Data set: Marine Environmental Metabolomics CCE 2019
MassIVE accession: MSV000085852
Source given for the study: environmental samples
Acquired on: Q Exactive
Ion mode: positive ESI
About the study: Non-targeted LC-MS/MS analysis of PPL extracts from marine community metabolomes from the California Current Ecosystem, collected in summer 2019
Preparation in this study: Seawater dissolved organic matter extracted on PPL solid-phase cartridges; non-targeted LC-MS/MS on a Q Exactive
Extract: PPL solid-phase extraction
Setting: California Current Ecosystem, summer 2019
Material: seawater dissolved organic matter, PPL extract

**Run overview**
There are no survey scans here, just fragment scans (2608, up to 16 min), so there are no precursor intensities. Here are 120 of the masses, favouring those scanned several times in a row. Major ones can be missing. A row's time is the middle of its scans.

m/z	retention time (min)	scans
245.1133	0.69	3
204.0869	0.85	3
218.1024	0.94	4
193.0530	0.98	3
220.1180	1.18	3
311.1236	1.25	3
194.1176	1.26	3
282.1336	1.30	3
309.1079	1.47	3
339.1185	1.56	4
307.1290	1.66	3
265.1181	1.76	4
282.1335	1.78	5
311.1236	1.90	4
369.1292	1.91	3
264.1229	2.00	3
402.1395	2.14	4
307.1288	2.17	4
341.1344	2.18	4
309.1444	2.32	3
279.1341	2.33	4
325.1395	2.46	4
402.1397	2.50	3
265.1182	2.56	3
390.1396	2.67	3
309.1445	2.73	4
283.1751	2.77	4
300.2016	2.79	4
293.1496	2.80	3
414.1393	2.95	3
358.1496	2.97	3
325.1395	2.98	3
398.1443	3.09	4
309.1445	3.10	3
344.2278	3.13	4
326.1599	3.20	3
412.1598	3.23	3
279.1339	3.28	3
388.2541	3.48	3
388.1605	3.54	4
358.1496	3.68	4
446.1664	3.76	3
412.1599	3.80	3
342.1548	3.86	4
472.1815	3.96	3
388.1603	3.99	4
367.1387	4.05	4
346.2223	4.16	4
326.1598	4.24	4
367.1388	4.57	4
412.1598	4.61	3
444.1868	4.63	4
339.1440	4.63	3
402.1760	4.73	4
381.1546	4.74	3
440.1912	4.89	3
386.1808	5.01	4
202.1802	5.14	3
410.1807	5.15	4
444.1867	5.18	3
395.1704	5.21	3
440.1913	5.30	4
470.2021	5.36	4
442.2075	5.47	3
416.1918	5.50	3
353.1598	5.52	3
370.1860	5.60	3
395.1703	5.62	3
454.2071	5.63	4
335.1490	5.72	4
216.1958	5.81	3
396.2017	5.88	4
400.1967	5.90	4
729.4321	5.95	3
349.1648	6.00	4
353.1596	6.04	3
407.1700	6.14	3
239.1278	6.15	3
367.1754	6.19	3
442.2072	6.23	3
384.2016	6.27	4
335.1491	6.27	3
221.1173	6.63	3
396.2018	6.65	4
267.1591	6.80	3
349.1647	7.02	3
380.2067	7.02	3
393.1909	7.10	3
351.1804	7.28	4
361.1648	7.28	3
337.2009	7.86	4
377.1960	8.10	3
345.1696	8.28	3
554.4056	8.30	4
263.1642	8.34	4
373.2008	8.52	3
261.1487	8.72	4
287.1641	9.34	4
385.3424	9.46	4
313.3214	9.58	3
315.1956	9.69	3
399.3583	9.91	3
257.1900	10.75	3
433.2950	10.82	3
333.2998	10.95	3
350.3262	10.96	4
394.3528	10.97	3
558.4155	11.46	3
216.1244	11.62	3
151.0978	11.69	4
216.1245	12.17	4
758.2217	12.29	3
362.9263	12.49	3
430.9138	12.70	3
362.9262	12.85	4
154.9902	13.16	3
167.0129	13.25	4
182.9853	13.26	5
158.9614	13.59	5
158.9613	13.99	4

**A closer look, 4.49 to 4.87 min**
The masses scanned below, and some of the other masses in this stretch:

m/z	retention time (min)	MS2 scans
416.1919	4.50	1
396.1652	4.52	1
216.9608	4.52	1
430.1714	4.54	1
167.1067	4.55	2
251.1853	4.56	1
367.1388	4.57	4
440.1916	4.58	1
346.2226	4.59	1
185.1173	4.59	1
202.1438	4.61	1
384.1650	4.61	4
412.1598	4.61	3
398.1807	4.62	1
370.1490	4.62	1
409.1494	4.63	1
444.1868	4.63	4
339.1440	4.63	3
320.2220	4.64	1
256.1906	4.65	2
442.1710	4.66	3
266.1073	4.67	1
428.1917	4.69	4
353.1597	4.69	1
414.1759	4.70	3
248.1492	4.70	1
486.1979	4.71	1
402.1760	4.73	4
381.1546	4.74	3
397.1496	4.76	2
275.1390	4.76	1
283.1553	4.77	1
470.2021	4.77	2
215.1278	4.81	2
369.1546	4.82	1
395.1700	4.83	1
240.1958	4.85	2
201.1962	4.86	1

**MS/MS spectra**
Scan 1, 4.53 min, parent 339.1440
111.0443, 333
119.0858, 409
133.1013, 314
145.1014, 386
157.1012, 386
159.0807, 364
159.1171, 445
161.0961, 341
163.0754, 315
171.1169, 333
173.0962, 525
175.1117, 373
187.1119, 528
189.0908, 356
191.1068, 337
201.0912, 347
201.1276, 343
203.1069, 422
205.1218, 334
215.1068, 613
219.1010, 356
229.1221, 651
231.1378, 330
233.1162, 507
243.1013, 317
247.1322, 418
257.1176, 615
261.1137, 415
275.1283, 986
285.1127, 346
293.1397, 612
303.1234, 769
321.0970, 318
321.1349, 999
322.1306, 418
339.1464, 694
Ion formula C17H23O7+; adduct and structure open.
Peak assignments: m/z 111.0443 C6H7O2+; m/z 119.0858 C9H11+; m/z 159.0807 C11H11O+ (loss of C6H12O6); m/z 159.1171 C12H15+ (loss of C5H8O7); m/z 163.0754 C10H11O2+ (loss of C7H12O5); m/z 171.1169 C13H15+ (loss of C4H8O7); m/z 173.0962 C12H13O+ (loss of C5H10O6); m/z 175.1117 C12H15O+ (loss of C5H8O6); m/z 187.1119 C13H15O+ (loss of C4H8O6); m/z 189.0908 C12H13O2+ (loss of C5H10O5); m/z 191.1068 C12H15O2+ (loss of C5H8O5); m/z 201.0912 C13H13O2+ (loss of C4H10O5); m/z 201.1276 C14H17O+ (loss of C3H6O6); m/z 203.1069 C13H15O2+ (loss of C4H8O5); m/z 215.1068 C14H15O2+ (loss of C3H8O5); m/z 257.1176 C16H17O3+; m/z 261.1137 C15H17O4+ (loss of C2H6O3); m/z 275.1283 C16H19O4+ (loss of CH2O2 + H2O); m/z 285.1127 C17H17O4+ (loss of 3 H2O); m/z 293.1397 C16H21O5+ (loss of CH2O2); m/z 303.1234 C17H19O5+ (loss of 2 H2O); m/z 321.1349 C17H21O6+ (loss of H2O); m/z 339.1464 C17H23O7+ (precursor)

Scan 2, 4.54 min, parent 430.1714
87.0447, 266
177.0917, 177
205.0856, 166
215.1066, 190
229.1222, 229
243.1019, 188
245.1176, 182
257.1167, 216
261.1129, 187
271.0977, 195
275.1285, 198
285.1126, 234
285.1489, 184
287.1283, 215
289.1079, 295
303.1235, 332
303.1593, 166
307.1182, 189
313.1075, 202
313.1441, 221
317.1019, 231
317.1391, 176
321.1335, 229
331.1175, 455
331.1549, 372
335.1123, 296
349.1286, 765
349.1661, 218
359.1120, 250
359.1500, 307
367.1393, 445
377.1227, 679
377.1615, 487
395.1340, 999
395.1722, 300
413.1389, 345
Ion C19H28NO10+, likely [M+NH4]+ of C19H24O10; structure open.
Peak assignments: m/z 87.0447 C4H7O2+; m/z 177.0917 C11H13O2+; m/z 215.1066 C14H15O2+; m/z 229.1222 C15H17O2+; m/z 245.1176 C15H17O3+ (loss of C4H11NO7); m/z 261.1129 C15H17O4+ (loss of C4H11NO6); m/z 271.0977 C16H15O4+; m/z 275.1285 C16H19O4+ (loss of C3H9NO6); m/z 285.1126 C17H17O4+; m/z 285.1489 C18H21O3+; m/z 287.1283 C17H19O4+; m/z 289.1079 C16H17O5+; m/z 303.1235 C17H19O5+; m/z 303.1593 C18H23O4+ (loss of CH5NO6); m/z 307.1182 C16H19O6+ (loss of C3H9NO4); m/z 313.1075 C18H17O5+; m/z 317.1391 C18H21O5+; m/z 321.1335 C17H21O6+ (loss of C2H7NO4); m/z 349.1286 C18H21O7+; m/z 367.1393 C18H23O8+ (loss of CH5NO2); m/z 395.1340 C19H23O9+ (loss of H2O + NH3)

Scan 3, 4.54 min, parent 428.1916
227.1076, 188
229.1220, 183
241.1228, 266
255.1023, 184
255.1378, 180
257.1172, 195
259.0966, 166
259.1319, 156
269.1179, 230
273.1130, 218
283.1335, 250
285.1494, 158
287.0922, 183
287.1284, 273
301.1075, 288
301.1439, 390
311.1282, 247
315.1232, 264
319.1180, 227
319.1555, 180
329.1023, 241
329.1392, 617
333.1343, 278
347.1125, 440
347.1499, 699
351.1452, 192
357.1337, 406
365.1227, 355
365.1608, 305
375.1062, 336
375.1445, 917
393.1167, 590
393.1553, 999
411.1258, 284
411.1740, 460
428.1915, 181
Ion C20H30NO9+, likely [M+NH4]+ of C20H26O9; structure open.
Peak assignments: m/z 227.1076 C15H15O2+; m/z 269.1179 C17H17O3+; m/z 283.1335 C18H19O3+; m/z 285.1494 C18H21O3+; m/z 287.1284 C17H19O4+; m/z 301.1075 C17H17O5+; m/z 301.1439 C18H21O4+; m/z 311.1282 C19H19O4+; m/z 315.1232 C18H19O5+; m/z 319.1180 C17H19O6+; m/z 319.1555 C18H23O5+ (loss of C2H7NO4); m/z 329.1023 C18H17O6+; m/z 329.1392 C19H21O5+; m/z 333.1343 C18H21O6+; m/z 347.1499 C19H23O6+; m/z 351.1452 C18H23O7+ (loss of C2H7NO2); m/z 357.1337 C20H21O6+; m/z 365.1608 C19H25O7+ (loss of CH5NO2); m/z 375.1445 C20H23O7+ (loss of 2 H2O + NH3); m/z 393.1553 C20H25O8+ (loss of H2O + NH3); m/z 428.1915 C20H30NO9+ (precursor)

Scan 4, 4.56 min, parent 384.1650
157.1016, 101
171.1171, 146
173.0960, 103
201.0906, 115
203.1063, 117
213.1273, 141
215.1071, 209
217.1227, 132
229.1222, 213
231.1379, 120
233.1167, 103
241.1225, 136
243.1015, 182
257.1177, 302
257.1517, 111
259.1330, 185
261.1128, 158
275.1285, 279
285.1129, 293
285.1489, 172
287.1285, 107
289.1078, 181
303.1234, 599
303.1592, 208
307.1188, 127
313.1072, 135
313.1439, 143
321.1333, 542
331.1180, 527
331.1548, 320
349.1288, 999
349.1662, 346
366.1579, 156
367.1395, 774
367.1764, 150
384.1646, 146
Ion C18H26NO8+, likely [M+NH4]+ of C18H22O8; structure open.
Peak assignments: m/z 171.1171 C13H15+; m/z 173.0960 C12H13O+; m/z 213.1273 C15H17O+ (loss of C3H9NO7); m/z 215.1071 C14H15O2+ (loss of C4H11NO6); m/z 217.1227 C14H17O2+ (loss of C4H9NO6); m/z 229.1222 C15H17O2+ (loss of C3H9NO6); m/z 231.1379 C15H19O2+ (loss of C3H7NO6); m/z 241.1225 C16H17O2+; m/z 257.1177 C16H17O3+; m/z 259.1330 C16H19O3+ (loss of C2H7NO5); m/z 261.1128 C15H17O4+ (loss of C3H9NO4); m/z 275.1285 C16H19O4+ (loss of C2H7NO4); m/z 285.1129 C17H17O4+; m/z 287.1285 C17H19O4+; m/z 289.1078 C16H17O5+; m/z 303.1234 C17H19O5+; m/z 307.1188 C16H19O6+ (loss of C2H7NO2); m/z 331.1180 C18H19O6+ (loss of 2 H2O + NH3); m/z 349.1288 C18H21O7+ (loss of H2O + NH3); m/z 367.1395 C18H23O8+ (loss of NH3); m/z 384.1646 C18H26NO8+ (precursor)

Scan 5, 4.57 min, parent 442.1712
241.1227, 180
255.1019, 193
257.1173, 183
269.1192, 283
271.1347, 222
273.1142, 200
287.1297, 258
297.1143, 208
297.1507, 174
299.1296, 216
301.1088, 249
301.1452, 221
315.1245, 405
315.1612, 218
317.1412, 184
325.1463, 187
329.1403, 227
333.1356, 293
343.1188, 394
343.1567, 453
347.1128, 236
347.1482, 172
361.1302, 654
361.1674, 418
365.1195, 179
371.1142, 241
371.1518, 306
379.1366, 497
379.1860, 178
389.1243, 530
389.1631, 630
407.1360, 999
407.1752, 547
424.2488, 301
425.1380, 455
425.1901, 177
Ion C20H28NO10+, likely [M+NH4]+ of C20H24O10; structure open.
Peak assignments: m/z 241.1227 C16H17O2+; m/z 257.1173 C16H17O3+ (loss of C4H11NO7); m/z 269.1192 C17H17O3+; m/z 271.1347 C17H19O3+ (loss of C3H9NO7); m/z 287.1297 C17H19O4+ (loss of C3H9NO6); m/z 299.1296 C18H19O4+; m/z 301.1088 C17H17O5+; m/z 301.1452 C18H21O4+ (loss of C2H7NO6); m/z 315.1245 C18H19O5+; m/z 315.1612 C19H23O4+ (loss of CH5NO6); m/z 329.1403 C19H21O5+; m/z 343.1188 C19H19O6+; m/z 347.1128 C18H19O7+; m/z 361.1302 C19H21O7+; m/z 371.1142 C20H19O7+; m/z 389.1243 C20H21O8+ (loss of 2 H2O + NH3); m/z 407.1360 C20H23O9+ (loss of H2O + NH3)

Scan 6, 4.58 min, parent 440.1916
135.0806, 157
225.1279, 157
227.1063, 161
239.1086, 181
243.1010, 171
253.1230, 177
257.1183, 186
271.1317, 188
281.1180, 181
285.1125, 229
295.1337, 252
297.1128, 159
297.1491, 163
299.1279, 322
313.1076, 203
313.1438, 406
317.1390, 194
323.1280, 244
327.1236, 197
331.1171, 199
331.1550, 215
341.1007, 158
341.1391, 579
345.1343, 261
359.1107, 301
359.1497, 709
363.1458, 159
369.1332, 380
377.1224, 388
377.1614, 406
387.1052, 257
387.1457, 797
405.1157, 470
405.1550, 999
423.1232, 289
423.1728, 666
Ion C21H30NO9+, likely [M+NH4]+ of C21H26O9; structure open.
Peak assignments: m/z 135.0806 C9H11O+; m/z 225.1279 C16H17O+; m/z 257.1183 C16H17O3+ (loss of C5H13NO6); m/z 281.1180 C18H17O3+; m/z 295.1337 C19H19O3+; m/z 297.1128 C18H17O4+; m/z 297.1491 C19H21O3+; m/z 299.1279 C18H19O4+; m/z 313.1076 C18H17O5+; m/z 313.1438 C19H21O4+; m/z 317.1390 C18H21O5+ (loss of C3H9NO4); m/z 327.1236 C19H19O5+; m/z 331.1550 C19H23O5+ (loss of C2H7NO4); m/z 341.1391 C20H21O5+; m/z 345.1343 C19H21O6+; m/z 359.1497 C20H23O6+; m/z 363.1458 C19H23O7+ (loss of C2H7NO2); m/z 377.1614 C20H25O7+ (loss of CH5NO2); m/z 387.1457 C21H23O7+ (loss of 2 H2O + NH3); m/z 405.1550 C21H25O8+ (loss of H2O + NH3)

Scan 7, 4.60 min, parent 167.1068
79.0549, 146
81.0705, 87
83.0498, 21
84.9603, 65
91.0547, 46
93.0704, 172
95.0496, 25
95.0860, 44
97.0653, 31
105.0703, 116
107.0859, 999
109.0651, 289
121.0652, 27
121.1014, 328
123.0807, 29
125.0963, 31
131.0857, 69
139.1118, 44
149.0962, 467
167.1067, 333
Ion formula C10H15O2+; adduct and structure open. Possibly formed in the source.
Peak assignments: m/z 79.0549 C6H7+ (loss of C4H8O2); m/z 81.0705 C6H9+ (loss of C4H6O2); m/z 91.0547 C7H7+ (loss of C3H8O2); m/z 93.0704 C7H9+ (loss of C3H6O2); m/z 95.0860 C7H11+ (loss of C3H4O2); m/z 105.0703 C8H9+ (loss of C2H6O2); m/z 107.0859 C8H11+ (loss of C2H4O2); m/z 109.0651 C7H9O+ (loss of C3H6O); m/z 131.0857 C10H11+ (loss of 2 H2O); m/z 139.1118 C9H15O+ (loss of CO); m/z 149.0962 C10H13O+ (loss of H2O); m/z 167.1067 C10H15O2+ (precursor)

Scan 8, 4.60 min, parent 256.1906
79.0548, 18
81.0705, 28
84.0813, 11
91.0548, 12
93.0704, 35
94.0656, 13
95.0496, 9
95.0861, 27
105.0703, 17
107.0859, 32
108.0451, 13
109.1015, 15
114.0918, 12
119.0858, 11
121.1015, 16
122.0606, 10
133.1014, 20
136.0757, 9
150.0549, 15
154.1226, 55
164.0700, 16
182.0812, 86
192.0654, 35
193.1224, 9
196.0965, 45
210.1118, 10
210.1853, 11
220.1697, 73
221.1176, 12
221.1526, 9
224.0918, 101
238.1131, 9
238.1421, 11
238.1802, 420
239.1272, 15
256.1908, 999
Ion C14H26NO3+, likely [M+H]+ of C14H25NO3; structure open.
Peak assignments: m/z 79.0548 C6H7+ (loss of C8H19NO3); m/z 81.0705 C6H9+ (loss of C8H17NO3); m/z 93.0704 C7H9+ (loss of C7H17NO3); m/z 95.0861 C7H11+ (loss of C7H15NO3); m/z 107.0859 C8H11+ (loss of C6H15NO3); m/z 154.1226 C9H16NO+ (loss of C5H10O2); m/z 220.1697 C14H22NO+ (loss of 2 H2O); m/z 238.1802 C14H24NO2+ (loss of H2O); m/z 256.1908 C14H26NO3+ (precursor)

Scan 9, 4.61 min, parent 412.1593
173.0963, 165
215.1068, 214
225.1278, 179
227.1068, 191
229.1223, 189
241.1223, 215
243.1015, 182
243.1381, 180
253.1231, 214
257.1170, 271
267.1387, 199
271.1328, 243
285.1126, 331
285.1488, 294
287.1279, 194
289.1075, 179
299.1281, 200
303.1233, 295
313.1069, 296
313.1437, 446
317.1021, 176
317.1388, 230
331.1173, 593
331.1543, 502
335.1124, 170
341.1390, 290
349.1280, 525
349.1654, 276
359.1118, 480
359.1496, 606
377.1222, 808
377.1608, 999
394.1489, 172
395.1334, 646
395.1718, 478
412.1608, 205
Ion C19H26NO9+, likely [M+NH4]+ of C19H22O9; structure open.

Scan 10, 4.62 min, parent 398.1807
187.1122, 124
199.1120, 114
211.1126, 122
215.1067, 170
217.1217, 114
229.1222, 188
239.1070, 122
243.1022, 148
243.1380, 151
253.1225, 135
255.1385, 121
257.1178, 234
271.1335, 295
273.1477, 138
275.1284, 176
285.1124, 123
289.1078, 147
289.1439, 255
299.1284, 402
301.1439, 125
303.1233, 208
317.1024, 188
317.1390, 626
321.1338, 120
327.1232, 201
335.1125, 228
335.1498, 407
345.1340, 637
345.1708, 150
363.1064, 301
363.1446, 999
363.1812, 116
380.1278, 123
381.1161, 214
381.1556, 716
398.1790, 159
Ion C19H28NO8+, likely [M+NH4]+ of C19H24O8; structure open.
Peak assignments: m/z 187.1122 C13H15O+; m/z 199.1120 C14H15O+ (loss of C5H13NO7); m/z 211.1126 C15H15O+; m/z 215.1067 C14H15O2+ (loss of C5H13NO6); m/z 229.1222 C15H17O2+ (loss of C4H11NO6); m/z 239.1070 C16H15O2+; m/z 243.1380 C16H19O2+ (loss of C3H9NO6); m/z 253.1225 C17H17O2+; m/z 255.1385 C17H19O2+; m/z 257.1178 C16H17O3+; m/z 271.1335 C17H19O3+; m/z 275.1284 C16H19O4+ (loss of C3H9NO4); m/z 285.1124 C17H17O4+; m/z 289.1078 C16H17O5+; m/z 289.1439 C17H21O4+ (loss of C2H7NO4); m/z 299.1284 C18H19O4+; m/z 301.1439 C18H21O4+; m/z 303.1233 C17H19O5+; m/z 317.1024 C17H17O6+; m/z 317.1390 C18H21O5+; m/z 321.1338 C17H21O6+ (loss of C2H7NO2); m/z 327.1232 C19H19O5+; m/z 335.1498 C18H23O6+ (loss of CH5NO2); m/z 345.1340 C19H21O6+ (loss of 2 H2O + NH3); m/z 363.1446 C19H23O7+ (loss of H2O + NH3); m/z 381.1556 C19H25O8+ (loss of NH3); m/z 398.1790 C19H28NO8+ (precursor)

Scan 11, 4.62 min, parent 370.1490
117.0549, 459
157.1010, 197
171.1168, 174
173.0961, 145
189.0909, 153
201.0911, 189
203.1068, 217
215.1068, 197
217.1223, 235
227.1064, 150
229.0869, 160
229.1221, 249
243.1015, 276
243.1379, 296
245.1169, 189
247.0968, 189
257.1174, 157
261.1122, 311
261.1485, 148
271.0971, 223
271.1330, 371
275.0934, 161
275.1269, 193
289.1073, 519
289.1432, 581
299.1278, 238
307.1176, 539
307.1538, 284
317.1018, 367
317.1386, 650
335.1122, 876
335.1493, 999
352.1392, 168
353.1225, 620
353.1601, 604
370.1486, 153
Ion C17H24NO8+, likely [M+NH4]+ of C17H20O8; structure open.

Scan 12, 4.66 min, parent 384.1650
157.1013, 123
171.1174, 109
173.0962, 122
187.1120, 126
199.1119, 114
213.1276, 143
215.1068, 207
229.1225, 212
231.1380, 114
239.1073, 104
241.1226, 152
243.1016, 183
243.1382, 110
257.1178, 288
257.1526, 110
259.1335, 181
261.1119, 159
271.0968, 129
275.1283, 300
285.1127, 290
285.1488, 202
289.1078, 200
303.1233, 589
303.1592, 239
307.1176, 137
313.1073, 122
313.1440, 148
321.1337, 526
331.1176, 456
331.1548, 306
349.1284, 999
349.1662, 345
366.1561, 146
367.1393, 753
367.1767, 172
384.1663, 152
Ion C18H26NO8+, likely [M+NH4]+ of C18H22O8; structure open.
Peak assignments: m/z 171.1174 C13H15+; m/z 173.0962 C12H13O+; m/z 187.1120 C13H15O+ (loss of C5H11NO7); m/z 199.1119 C14H15O+ (loss of C4H11NO7); m/z 213.1276 C15H17O+ (loss of C3H9NO7); m/z 215.1068 C14H15O2+ (loss of C4H11NO6); m/z 229.1225 C15H17O2+ (loss of C3H9NO6); m/z 231.1380 C15H19O2+ (loss of C3H7NO6); m/z 239.1073 C16H15O2+; m/z 241.1226 C16H17O2+; m/z 243.1016 C15H15O3+; m/z 243.1382 C16H19O2+ (loss of C2H7NO6); m/z 257.1178 C16H17O3+; m/z 259.1335 C16H19O3+ (loss of C2H7NO5); m/z 271.0968 C16H15O4+; m/z 275.1283 C16H19O4+ (loss of C2H7NO4); m/z 285.1127 C17H17O4+; m/z 289.1078 C16H17O5+; m/z 303.1233 C17H19O5+; m/z 313.1073 C18H17O5+; m/z 321.1337 C17H21O6+ (loss of CH5NO2); m/z 349.1284 C18H21O7+ (loss of H2O + NH3); m/z 366.1561 C18H24NO7+ (loss of H2O); m/z 367.1393 C18H23O8+ (loss of NH3); m/z 384.1663 C18H26NO8+ (precursor)

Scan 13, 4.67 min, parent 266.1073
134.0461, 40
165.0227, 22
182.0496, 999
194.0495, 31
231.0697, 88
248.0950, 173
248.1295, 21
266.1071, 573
Likely CSc1nc(NCC=C(C)CO)c2[nH]cnc2n1 (C11H15N5OS, [M+H]+). Likely class: Imidazopyrimidines.
Possible structures for C11H15N5OS [M+H]+ (probability): CSc1nc(NCC=C(C)CO)c2[nH]cnc2n1 0.80; something else 0.20
Peak assignments: m/z 134.0461 C5H4N5+ (loss of C6H12OS); m/z 182.0496 C6H8N5S+ from *Nc1nc(SC)nc2nc[nH]c12; m/z 266.1071 C11H16N5OS+ (precursor)

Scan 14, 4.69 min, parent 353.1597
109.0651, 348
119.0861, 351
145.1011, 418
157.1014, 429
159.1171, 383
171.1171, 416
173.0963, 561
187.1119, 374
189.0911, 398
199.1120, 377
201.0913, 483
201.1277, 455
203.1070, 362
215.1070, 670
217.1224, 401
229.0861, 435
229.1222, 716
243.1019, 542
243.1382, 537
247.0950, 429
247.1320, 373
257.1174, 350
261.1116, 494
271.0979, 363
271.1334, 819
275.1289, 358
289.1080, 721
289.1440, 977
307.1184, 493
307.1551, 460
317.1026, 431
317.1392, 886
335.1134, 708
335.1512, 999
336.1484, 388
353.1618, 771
Ion C18H25O7+, likely [M+H]+ of C18H24O7; structure open.
Possible structures for C18H24O7 [M+H]+ (probability): CC(O)C1OC(=O)CC2C1CC1OC(=O)C3(C)C(O)C4OC4C2(C)C13 (in silico) 0.12; C=C(C)C1C2OC(=O)C1C1(O)C3OC3C3(CCC(C)(O)O3)C1(C)C2O 0.08; CC(O)C1OC(=O)CC2C3(C)C(O)CCC4(C)C(=O)OC(C43)C3OC132 (in silico) 0.04; something else 0.76
Peak assignments: m/z 109.0651 C7H9O+; m/z 119.0861 C9H11+; m/z 159.1171 C12H15+ (loss of C6H10O7); m/z 171.1171 C13H15+ (loss of C5H10O7); m/z 173.0963 C12H13O+ (loss of C6H12O6); m/z 187.1119 C13H15O+ (loss of C5H10O6); m/z 189.0911 C12H13O2+ (loss of C6H12O5); m/z 199.1120 C14H15O+ (loss of C4H10O6); m/z 201.0913 C13H13O2+ (loss of C5H12O5); m/z 201.1277 C14H17O+ (loss of C4H8O6); m/z 203.1070 C13H15O2+ (loss of C5H10O5); m/z 215.1070 C14H15O2+ (loss of C4H10O5); m/z 217.1224 C14H17O2+ (loss of C4H8O5); m/z 229.1222 C15H17O2+ (loss of C3H8O5); m/z 243.1019 C15H15O3+; m/z 243.1382 C16H19O2+ (loss of C2H6O5); m/z 257.1174 C16H17O3+; m/z 271.0979 C16H15O4+; m/z 271.1334 C17H19O3+; m/z 275.1289 C16H19O4+ (loss of C2H6O3); m/z 289.1080 C16H17O5+; m/z 289.1440 C17H21O4+ (loss of CH2O2 + H2O); m/z 307.1184 C16H19O6+ (loss of C2H6O); m/z 307.1551 C17H23O5+ (loss of CH2O2); m/z 317.1392 C18H21O5+ (loss of 2 H2O); m/z 353.1618 C18H25O7+ (precursor)

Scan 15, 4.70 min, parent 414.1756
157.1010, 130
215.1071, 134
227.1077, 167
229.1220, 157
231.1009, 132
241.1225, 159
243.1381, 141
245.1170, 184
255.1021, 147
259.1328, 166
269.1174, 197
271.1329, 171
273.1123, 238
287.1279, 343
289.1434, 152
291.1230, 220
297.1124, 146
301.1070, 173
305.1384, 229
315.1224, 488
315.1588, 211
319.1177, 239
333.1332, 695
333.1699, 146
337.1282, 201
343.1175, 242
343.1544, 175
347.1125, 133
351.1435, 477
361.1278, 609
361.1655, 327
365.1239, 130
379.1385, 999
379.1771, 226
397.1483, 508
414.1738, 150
Ion C19H28NO9+, likely [M+NH4]+ of C19H24O9; structure open.

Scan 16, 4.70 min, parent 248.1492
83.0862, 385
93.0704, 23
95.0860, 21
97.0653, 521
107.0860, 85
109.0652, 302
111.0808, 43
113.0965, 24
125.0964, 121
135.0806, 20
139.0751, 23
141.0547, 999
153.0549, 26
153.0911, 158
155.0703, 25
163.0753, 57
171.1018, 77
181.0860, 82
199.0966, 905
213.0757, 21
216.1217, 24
Ion C11H22NO5+, likely [M+NH4]+ of C11H18O5; structure open.
Peak assignments: m/z 83.0862 C6H11+ (loss of C5H11NO5); m/z 97.0653 C6H9O+ (loss of C5H13NO4); m/z 107.0860 C8H11+; m/z 109.0652 C7H9O+; m/z 111.0808 C7H11O+ (loss of C4H11NO4); m/z 125.0964 C8H13O+ (loss of C3H9NO4); m/z 153.0911 C9H13O2+; m/z 163.0753 C10H11O2+; m/z 171.1018 C9H15O3+ (loss of C2H7NO2); m/z 181.0860 C10H13O3+; m/z 199.0966 C10H15O4+

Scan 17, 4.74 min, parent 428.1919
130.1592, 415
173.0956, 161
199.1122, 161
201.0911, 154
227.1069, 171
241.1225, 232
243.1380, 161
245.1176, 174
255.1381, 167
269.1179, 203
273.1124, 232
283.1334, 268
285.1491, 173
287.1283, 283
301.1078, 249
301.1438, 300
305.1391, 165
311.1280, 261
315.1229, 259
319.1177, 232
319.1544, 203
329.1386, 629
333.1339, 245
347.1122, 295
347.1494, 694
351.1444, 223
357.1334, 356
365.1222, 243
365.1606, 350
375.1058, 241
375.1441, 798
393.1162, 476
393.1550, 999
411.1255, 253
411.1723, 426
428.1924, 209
Ion formula C20H30NO9+; adduct and structure open.
Peak assignments: m/z 199.1122 C14H15O+; m/z 201.0911 C13H13O2+; m/z 227.1069 C15H15O2+; m/z 243.1380 C16H19O2+ (loss of C4H11NO7); m/z 245.1176 C15H17O3+ (loss of C5H13NO6); m/z 255.1381 C17H19O2+; m/z 269.1179 C17H17O3+; m/z 283.1334 C18H19O3+; m/z 285.1491 C18H21O3+; m/z 287.1283 C17H19O4+; m/z 301.1078 C17H17O5+; m/z 301.1438 C18H21O4+; m/z 305.1391 C17H21O5+ (loss of C3H9NO4); m/z 311.1280 C19H19O4+; m/z 315.1229 C18H19O5+; m/z 319.1544 C18H23O5+ (loss of C2H7NO4); m/z 333.1339 C18H21O6+; m/z 347.1494 C19H23O6+; m/z 351.1444 C18H23O7+ (loss of C2H7NO2); m/z 365.1606 C19H25O7+ (loss of CH5NO2); m/z 375.1441 C20H23O7+ (loss of 2 H2O + NH3); m/z 393.1550 C20H25O8+ (loss of H2O + NH3); m/z 428.1924 C20H30NO9+ (precursor)

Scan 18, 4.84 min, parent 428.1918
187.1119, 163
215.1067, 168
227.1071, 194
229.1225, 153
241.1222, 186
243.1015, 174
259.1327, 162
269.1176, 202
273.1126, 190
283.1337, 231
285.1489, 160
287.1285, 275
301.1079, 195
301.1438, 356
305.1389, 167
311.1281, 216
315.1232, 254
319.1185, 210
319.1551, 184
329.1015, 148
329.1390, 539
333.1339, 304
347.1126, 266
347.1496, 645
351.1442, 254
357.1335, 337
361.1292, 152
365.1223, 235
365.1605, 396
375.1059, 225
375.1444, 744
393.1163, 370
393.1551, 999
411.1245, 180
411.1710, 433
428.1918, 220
Ion C20H30NO9+, likely [M+NH4]+ of C20H26O9; structure open.
Peak assignments: m/z 187.1119 C13H15O+; m/z 215.1067 C14H15O2+; m/z 227.1071 C15H15O2+; m/z 229.1225 C15H17O2+ (loss of C5H13NO7); m/z 269.1176 C17H17O3+; m/z 283.1337 C18H19O3+; m/z 285.1489 C18H21O3+; m/z 287.1285 C17H19O4+; m/z 301.1079 C17H17O5+; m/z 301.1438 C18H21O4+; m/z 305.1389 C17H21O5+ (loss of C3H9NO4); m/z 311.1281 C19H19O4+; m/z 315.1232 C18H19O5+; m/z 319.1185 C17H19O6+; m/z 319.1551 C18H23O5+ (loss of C2H7NO4); m/z 329.1390 C19H21O5+; m/z 333.1339 C18H21O6+; m/z 347.1496 C19H23O6+; m/z 351.1442 C18H23O7+ (loss of C2H7NO2); m/z 361.1292 C19H21O7+; m/z 365.1605 C19H25O7+ (loss of CH5NO2); m/z 375.1444 C20H23O7+ (loss of 2 H2O + NH3); m/z 393.1551 C20H25O8+ (loss of H2O + NH3); m/z 428.1918 C20H30NO9+ (precursor)

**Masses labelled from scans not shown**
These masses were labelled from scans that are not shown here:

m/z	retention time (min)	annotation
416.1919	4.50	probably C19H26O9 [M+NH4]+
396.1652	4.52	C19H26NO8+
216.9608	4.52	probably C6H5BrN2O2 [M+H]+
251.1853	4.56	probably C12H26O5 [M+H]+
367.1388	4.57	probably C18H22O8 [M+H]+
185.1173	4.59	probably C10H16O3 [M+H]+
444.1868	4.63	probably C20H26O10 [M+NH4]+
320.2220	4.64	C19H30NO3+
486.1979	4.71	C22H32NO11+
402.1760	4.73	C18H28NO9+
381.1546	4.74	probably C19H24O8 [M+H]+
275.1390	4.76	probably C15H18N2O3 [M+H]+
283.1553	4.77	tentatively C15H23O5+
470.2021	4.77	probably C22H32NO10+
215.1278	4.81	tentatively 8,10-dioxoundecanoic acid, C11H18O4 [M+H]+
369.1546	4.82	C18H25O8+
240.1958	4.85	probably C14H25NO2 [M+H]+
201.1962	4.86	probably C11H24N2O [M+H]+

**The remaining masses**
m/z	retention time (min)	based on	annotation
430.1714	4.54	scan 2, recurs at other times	probably C19H24O10 [M+NH4]+ (perhaps background, or a peak's tail)
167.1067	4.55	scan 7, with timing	probably [M+H-H2O]+ of the molecule that gives 185.1173 (C10H16O3)
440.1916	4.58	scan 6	probably C21H26O9 [M+NH4]+
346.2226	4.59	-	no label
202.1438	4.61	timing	probably [M+NH4]+ of the molecule that gives 185.1173 (C10H16O3)
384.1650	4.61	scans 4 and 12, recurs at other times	probably C18H22O8 [M+NH4]+ (perhaps background, or a peak's tail)
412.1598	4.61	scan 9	probably C19H22O9 [M+NH4]+
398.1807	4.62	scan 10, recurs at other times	probably C19H24O8 [M+NH4]+ (perhaps background, or a peak's tail)
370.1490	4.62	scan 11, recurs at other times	probably C17H20O8 [M+NH4]+ (perhaps background, or a peak's tail)
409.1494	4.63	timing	probably [M+H-H2O]+ of the molecule that gives 444.1868 (C20H26O10)
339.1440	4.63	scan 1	C17H23O7+
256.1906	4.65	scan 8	probably C14H25NO3 [M+H]+
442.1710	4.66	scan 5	probably C20H24O10 [M+NH4]+
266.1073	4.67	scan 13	likely CSc1nc(NCC=C(C)CO)c2[nH]cnc2n1, C11H15N5OS [M+H]+
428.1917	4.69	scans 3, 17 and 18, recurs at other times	probably C20H26O9 [M+NH4]+ (perhaps background, or a peak's tail)
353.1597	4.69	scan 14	probably C18H24O7 [M+H]+
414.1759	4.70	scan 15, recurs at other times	probably C19H24O9 [M+NH4]+ (perhaps background, or a peak's tail)
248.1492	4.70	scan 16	probably C11H18O5 [M+NH4]+
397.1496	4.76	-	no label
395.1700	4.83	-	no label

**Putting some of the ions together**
- At 4.59 min, 3 masses probably come from one molecule, C10H16O3: 185.1173 [M+H]+, 202.1438 [M+NH4]+ and 167.1067 [M+H-H2O]+.
- At 4.63 min, 2 masses probably come from one molecule, C20H26O10: 444.1868 [M+NH4]+ and 409.1494 [M+H-H2O]+.